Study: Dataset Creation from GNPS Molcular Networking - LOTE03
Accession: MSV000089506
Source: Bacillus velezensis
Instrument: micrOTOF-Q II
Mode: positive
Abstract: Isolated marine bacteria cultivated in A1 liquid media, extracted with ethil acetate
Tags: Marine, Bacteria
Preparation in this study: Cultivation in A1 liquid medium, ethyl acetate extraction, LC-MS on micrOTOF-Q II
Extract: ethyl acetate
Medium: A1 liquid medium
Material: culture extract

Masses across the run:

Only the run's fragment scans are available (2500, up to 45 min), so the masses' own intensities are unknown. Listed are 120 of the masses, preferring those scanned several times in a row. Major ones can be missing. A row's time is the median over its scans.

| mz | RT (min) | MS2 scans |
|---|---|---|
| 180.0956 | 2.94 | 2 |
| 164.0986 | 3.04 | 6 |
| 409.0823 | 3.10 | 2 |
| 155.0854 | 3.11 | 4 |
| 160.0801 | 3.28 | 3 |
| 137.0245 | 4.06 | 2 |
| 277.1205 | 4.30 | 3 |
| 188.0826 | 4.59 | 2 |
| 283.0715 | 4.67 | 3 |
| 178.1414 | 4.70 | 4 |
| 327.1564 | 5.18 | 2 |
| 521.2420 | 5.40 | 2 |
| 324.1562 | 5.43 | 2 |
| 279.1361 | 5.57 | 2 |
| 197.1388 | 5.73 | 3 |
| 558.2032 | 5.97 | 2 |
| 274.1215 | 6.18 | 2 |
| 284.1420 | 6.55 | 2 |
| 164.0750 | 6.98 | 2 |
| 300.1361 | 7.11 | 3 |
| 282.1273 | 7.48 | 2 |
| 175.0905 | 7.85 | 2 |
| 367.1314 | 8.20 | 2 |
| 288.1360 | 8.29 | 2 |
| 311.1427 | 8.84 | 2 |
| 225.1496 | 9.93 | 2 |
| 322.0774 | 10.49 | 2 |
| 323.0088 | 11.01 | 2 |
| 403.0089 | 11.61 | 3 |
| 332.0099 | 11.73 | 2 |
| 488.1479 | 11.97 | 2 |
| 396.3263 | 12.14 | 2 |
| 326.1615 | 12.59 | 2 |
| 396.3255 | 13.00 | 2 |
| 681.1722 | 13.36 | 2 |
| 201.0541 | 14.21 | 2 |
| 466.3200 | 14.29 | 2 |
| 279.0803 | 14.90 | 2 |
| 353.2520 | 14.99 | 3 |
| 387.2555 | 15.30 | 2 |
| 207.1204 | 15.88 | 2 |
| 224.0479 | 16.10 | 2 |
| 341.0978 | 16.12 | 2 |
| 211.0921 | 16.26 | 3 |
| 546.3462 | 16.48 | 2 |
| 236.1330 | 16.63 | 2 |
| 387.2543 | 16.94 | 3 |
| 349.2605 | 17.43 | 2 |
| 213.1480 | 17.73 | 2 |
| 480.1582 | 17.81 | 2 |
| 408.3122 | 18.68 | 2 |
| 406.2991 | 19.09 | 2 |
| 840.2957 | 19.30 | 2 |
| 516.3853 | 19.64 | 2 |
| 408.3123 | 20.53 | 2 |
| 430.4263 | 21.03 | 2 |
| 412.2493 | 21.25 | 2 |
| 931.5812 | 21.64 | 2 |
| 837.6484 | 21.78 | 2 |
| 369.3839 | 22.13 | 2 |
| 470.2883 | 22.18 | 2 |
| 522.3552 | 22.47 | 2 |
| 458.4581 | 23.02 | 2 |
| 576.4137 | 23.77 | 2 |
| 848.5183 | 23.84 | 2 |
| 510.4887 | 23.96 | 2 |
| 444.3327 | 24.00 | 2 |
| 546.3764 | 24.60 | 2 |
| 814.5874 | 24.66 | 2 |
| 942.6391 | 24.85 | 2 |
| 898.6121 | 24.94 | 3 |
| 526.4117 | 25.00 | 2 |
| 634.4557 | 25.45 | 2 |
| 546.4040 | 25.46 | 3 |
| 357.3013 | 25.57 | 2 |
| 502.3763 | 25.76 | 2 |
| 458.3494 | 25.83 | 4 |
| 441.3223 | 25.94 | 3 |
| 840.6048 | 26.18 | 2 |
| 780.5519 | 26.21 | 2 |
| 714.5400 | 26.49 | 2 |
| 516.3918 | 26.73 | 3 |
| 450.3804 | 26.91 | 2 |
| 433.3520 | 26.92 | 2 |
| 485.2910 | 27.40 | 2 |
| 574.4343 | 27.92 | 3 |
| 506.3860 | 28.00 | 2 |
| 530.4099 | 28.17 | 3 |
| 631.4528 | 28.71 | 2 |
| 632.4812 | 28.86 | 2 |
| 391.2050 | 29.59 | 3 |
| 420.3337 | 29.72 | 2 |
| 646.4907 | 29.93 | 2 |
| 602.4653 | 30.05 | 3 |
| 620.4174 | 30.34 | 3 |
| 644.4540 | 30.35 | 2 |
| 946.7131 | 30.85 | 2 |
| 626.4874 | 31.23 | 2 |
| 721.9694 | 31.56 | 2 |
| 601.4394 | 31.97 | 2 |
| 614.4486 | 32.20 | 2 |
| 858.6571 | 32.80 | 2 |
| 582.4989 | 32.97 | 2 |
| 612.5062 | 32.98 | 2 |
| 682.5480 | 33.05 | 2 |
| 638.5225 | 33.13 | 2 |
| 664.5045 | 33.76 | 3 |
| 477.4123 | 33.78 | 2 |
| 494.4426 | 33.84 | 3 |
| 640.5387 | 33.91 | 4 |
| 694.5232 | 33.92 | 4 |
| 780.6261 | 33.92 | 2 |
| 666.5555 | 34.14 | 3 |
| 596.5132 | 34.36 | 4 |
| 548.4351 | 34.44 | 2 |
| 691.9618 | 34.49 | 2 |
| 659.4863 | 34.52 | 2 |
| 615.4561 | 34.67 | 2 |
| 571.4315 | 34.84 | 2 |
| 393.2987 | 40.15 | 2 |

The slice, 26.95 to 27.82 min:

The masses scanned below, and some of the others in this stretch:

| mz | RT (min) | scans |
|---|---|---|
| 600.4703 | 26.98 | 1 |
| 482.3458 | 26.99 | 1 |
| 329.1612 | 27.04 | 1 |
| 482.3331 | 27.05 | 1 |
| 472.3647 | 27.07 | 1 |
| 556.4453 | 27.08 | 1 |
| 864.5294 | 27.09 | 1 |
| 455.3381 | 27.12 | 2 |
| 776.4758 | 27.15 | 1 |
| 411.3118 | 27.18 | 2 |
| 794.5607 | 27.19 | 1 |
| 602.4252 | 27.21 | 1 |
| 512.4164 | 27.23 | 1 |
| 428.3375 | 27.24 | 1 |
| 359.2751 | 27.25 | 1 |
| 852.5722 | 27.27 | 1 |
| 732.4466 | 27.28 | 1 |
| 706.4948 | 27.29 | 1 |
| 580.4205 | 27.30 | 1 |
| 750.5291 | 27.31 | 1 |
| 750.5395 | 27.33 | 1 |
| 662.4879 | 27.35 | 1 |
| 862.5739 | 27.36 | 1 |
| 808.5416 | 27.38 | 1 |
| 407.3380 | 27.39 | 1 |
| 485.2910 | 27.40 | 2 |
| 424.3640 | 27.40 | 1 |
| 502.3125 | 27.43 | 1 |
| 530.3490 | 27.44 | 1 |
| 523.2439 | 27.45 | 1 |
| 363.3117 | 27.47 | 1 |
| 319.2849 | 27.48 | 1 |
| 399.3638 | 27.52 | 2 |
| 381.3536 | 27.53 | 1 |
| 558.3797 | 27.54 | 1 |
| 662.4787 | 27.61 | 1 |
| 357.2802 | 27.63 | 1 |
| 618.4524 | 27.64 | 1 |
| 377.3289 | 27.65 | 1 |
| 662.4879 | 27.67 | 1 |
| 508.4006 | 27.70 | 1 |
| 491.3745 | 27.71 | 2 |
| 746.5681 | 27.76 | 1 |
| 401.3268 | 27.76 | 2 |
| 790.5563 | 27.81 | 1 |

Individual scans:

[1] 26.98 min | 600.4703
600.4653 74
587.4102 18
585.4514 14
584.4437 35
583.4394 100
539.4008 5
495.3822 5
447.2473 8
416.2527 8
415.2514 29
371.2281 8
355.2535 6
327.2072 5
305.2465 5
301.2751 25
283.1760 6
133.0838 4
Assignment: Tentatively Polidocanol, CCCCCCCCCCCCOCCOCCOCCOCCOCCOCCOCCOCCOCCO or a related isomer (C30H62O10, [M+NH4]+). A better scan would help confirm this. (p = 0.52).
Fragment ions:
  283.1760: C12H27O7+
  301.2751: C18H37O3+
  305.2465: C20H33O2+
  371.2281: C16H35O9+
  415.2514: C18H39O10+
  583.4394: C30H63O10+ loss of NH3
  600.4653: precursor

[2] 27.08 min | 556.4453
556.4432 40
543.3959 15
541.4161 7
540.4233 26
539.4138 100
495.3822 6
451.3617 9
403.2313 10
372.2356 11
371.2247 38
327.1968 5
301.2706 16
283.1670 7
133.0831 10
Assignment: Tentative composition C28H62NO9+. The call may need more than this one scan.

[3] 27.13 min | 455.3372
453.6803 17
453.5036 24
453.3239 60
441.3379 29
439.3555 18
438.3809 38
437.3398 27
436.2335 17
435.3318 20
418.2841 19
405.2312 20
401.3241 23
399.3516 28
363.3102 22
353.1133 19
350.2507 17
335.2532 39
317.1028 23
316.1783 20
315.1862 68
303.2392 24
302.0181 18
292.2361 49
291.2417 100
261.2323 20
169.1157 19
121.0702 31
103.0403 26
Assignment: Tentative composition C26H47O6+. Another ion of the same compound would help confirm this. Some main peaks are unassigned, so the spectrum may be mixed.

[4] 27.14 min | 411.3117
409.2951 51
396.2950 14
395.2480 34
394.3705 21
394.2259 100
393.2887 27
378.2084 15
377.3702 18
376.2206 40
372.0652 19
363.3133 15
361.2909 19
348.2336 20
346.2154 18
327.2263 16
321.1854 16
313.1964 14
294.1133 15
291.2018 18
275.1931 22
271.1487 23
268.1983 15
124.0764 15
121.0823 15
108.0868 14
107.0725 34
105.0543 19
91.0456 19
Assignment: Small ions: 124.0764 C7H10NO+, 105.0543 C4H9O3+. No formula scored well. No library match.

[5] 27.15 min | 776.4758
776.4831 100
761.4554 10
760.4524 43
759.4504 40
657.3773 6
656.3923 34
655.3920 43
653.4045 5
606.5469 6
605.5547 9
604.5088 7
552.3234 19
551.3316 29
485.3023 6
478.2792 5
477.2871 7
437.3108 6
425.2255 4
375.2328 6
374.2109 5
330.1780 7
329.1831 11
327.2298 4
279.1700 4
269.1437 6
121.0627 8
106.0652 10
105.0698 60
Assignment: Neutral losses: NH3 to 759.4504. Small ions: 106.0652 C7H8N+, 105.0698 C8H9+. No formula scored well. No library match.

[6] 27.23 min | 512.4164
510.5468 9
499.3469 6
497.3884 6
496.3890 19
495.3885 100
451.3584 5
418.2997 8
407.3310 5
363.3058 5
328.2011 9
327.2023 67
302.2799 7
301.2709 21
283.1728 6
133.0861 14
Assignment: Neutral losses: NH3 to 495.3885. No formula scored well. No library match.

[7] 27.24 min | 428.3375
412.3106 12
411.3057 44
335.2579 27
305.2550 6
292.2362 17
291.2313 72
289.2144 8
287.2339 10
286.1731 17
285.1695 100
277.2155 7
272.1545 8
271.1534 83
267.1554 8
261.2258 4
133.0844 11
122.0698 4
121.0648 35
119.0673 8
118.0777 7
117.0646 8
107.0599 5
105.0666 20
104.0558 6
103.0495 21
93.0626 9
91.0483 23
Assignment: Likely formula C24H42O5 ([M+NH4]+, ion C24H46NO5+).

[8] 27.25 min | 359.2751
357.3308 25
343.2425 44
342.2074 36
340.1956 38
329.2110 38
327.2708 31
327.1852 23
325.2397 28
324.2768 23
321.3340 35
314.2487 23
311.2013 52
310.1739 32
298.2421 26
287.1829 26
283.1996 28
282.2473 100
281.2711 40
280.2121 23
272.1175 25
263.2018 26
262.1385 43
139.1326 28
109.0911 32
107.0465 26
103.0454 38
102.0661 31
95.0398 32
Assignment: No formula scored well. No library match.

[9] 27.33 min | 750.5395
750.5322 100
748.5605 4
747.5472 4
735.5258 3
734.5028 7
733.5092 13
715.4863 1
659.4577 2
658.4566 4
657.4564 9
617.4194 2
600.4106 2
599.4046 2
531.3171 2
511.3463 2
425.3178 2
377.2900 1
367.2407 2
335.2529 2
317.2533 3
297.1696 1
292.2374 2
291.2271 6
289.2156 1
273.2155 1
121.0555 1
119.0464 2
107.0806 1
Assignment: Neutral losses: NH3 to 733.5092. Small ions: 107.0806 C3H11N2O2+. Candidate ion formulas, none certain: C40H72N5O8+, score 0.09. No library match.

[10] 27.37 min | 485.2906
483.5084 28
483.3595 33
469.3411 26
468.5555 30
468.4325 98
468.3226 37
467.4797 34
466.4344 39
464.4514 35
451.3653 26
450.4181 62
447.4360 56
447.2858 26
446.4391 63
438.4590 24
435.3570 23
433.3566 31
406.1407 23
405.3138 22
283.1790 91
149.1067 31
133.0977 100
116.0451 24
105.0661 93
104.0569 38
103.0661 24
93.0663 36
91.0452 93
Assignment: No formula scored well. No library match.

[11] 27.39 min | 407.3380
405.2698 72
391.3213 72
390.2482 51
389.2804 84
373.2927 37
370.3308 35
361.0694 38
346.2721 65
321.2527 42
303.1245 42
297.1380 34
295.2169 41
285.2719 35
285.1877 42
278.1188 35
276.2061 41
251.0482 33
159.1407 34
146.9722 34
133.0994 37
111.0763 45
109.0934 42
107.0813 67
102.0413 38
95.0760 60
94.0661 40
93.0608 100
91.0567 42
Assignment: Ion formula C22H47O6+; adduct and structure open. Another ion of the same compound would help confirm this. Some main peaks are unassigned, so the spectrum may be mixed.

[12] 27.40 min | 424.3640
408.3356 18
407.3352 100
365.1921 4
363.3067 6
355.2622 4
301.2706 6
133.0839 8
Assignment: Tentatively Laureth-5, CCCCCCCCCCCCOCCOCCOCCOCCOCCO or a related isomer (C22H46O6, [M+NH4]+). (p = 0.66). Likely class: Organooxygen compounds.
Fragment ions:
  407.3352: C22H47O6+ loss of NH3

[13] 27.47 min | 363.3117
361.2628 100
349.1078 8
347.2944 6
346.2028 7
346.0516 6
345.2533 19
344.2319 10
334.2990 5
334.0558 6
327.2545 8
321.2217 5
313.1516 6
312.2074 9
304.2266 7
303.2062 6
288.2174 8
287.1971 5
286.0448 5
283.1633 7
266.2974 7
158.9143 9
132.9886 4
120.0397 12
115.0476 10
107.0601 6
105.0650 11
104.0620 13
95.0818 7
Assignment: Small ions: 107.0601 C6H7N2+, 105.0650 C3H9N2O2+. No formula scored well. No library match.

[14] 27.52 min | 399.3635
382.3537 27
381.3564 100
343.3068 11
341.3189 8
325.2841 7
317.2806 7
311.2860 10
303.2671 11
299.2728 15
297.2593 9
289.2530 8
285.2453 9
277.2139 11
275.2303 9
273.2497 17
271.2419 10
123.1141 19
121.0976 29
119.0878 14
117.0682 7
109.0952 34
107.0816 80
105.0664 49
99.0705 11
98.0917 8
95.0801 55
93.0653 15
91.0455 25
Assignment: Likely formula C28H46O ([M+H]+, ion C28H47O+). Some main peaks are unassigned, so the spectrum may be mixed.

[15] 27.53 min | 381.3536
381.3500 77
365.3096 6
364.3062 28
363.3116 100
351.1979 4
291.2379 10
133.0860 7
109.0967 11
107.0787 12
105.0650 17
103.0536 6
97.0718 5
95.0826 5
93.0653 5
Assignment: Tentative composition C28H45+. Another ion of the same compound would help confirm this. Some main peaks are unassigned, so the spectrum may be mixed.

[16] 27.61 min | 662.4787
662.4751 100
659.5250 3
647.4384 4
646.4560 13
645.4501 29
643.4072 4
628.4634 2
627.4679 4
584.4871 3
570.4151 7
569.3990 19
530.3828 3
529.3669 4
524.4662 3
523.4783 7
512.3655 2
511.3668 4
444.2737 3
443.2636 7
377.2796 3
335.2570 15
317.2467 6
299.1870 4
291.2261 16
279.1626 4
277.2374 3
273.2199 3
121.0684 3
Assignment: Neutral losses: NH3 to 645.4501. Candidate ion formulas, none certain: C35H69NO8P+, score 0.70. If C35H69NO8P+: assigned product ions: 645.4501 C35H66O8P+, 570.4151 C28H61NO8P+, 569.3990 C32H58O6P+, 529.3669 C29H54O6P+, 524.4662 C32H62NO4+, 444.2737 C19H43NO8P+, 377.2796 C20H42O4P+, 335.2570 C21H35O3+, 317.2467 C21H33O2+, 299.1870 C16H27O5+, 277.2374 C15H33O4+, 273.2199 C19H29O+. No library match.

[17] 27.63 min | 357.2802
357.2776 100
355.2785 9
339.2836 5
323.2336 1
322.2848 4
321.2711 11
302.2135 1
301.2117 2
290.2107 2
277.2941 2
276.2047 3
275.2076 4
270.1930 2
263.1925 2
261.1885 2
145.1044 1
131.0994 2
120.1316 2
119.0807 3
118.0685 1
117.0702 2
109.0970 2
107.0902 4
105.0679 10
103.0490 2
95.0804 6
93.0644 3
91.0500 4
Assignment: Small ions: 119.0807 C4H11N2O2+, 117.0702 C9H9+. No formula scored well. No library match.

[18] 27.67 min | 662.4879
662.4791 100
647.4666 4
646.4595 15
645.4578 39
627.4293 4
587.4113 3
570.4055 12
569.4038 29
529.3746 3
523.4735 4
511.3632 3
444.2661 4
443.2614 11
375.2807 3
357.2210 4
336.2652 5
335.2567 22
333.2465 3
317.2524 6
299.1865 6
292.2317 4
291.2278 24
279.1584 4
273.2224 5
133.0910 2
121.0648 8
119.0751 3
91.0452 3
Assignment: Likely formula C35H64O10 ([M+NH4]+, ion C35H68NO10+). (p = 0.77).
Fragment ions:
  121.0648: C8H9O+
  273.2224: C19H29O+
  279.1584: C16H23O4+
  299.1865: C16H27O5+
  335.2567: C21H35O3+
  336.2652: C21H36O3+•
  357.2210: C26H29O+
  523.4735: C33H63O4+
  529.3746: C29H53O8+
  569.4038: C32H57O8+
  645.4578: C35H65O10+ loss of NH3
  662.4791: precursor

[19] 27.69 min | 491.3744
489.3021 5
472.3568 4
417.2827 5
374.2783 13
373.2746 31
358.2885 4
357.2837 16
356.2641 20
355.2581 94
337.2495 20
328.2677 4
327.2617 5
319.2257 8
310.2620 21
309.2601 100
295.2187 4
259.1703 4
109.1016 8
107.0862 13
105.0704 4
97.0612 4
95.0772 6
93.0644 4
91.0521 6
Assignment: Small ions: 109.1016 C8H13+, 107.0862 C8H11+. No formula scored well. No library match.

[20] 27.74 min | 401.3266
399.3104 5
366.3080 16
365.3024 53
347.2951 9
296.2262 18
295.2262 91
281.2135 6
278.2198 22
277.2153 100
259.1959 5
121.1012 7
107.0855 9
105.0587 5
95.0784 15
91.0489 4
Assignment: Neutral losses: 2 H2O to 365.3024. Small ions: 121.1012 C9H13+, 107.0855 C8H11+. No formula scored well. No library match.

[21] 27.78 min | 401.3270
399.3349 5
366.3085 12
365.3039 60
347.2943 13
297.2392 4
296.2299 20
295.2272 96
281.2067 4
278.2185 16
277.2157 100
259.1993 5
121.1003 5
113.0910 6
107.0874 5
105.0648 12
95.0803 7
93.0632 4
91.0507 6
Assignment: Neutral losses: 2 H2O to 365.3039, 3 H2O to 347.2943. Small ions: 105.0648 C3H9N2O2+. No formula scored well. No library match.

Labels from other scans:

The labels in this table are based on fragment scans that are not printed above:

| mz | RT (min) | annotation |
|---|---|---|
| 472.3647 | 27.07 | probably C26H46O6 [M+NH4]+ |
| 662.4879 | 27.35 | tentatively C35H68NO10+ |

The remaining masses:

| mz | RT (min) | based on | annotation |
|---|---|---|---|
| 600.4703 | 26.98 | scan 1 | tentatively Polidocanol or an isomer, C30H62O10 [M+NH4]+, usually a lab contaminant |
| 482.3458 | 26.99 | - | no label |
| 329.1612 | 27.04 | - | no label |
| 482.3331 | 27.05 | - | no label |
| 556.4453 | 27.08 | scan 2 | tentatively C28H62NO9+ |
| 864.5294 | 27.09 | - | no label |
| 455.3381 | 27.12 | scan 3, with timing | probably [M+H]+ of the molecule that gives 472.3647 (C26H46O6) |
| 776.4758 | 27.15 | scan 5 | no label |
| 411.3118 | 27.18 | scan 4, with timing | probably [M+H]+ of the molecule that gives 428.3375 (C24H42O5), in a PEG-type series, so probably a contaminant |
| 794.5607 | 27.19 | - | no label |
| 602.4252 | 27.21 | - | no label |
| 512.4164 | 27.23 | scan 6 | no label |
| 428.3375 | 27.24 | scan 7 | probably C24H42O5 [M+NH4]+, in a PEG-type series, so probably a contaminant |
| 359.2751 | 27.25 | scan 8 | no label |
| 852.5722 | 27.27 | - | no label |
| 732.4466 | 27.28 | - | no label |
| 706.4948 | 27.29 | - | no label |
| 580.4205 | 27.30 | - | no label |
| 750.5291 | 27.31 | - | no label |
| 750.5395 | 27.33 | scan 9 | no label |
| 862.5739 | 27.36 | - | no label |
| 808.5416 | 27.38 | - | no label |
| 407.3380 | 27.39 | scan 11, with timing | probably [M+H]+ of the molecule that gives 424.3640 (tentatively Laureth-5 or an isomer), usually a lab contaminant |
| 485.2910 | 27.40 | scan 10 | no label |
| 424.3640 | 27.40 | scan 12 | tentatively Laureth-5 or an isomer, C22H46O6 [M+NH4]+, usually a lab contaminant |
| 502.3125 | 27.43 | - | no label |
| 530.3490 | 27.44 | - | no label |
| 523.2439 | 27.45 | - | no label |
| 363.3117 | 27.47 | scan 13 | no label |
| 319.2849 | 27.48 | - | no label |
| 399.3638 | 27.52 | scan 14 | probably C28H46O [M+H]+ (the spectrum may be mixed) |
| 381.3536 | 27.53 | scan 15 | tentatively C28H45+ (the spectrum may be mixed) |
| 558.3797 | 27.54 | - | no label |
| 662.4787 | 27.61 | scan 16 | no label |
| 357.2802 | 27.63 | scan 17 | no label |
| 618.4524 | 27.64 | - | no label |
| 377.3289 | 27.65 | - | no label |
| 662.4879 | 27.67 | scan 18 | probably C35H64O10 [M+NH4]+ |
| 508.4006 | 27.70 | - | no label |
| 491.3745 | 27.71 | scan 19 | no label |
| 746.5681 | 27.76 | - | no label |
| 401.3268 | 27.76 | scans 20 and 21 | no label |
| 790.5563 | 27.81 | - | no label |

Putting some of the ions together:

- At 27.07 min, 2 masses probably come from one molecule, C26H46O6: 472.3647 [M+NH4]+ and 455.3381 [M+H]+.
- At 27.24 min, 2 masses probably come from one molecule, C24H42O5, in a PEG-type series, so probably a contaminant: 428.3375 [M+NH4]+ and 411.3118 [M+H]+.
- At 27.40 min, 2 masses probably come from one molecule, tentatively Laureth-5 or an isomer (C22H46O6), usually a lab contaminant: 424.3640 [M+NH4]+ and 407.3380 [M+H]+.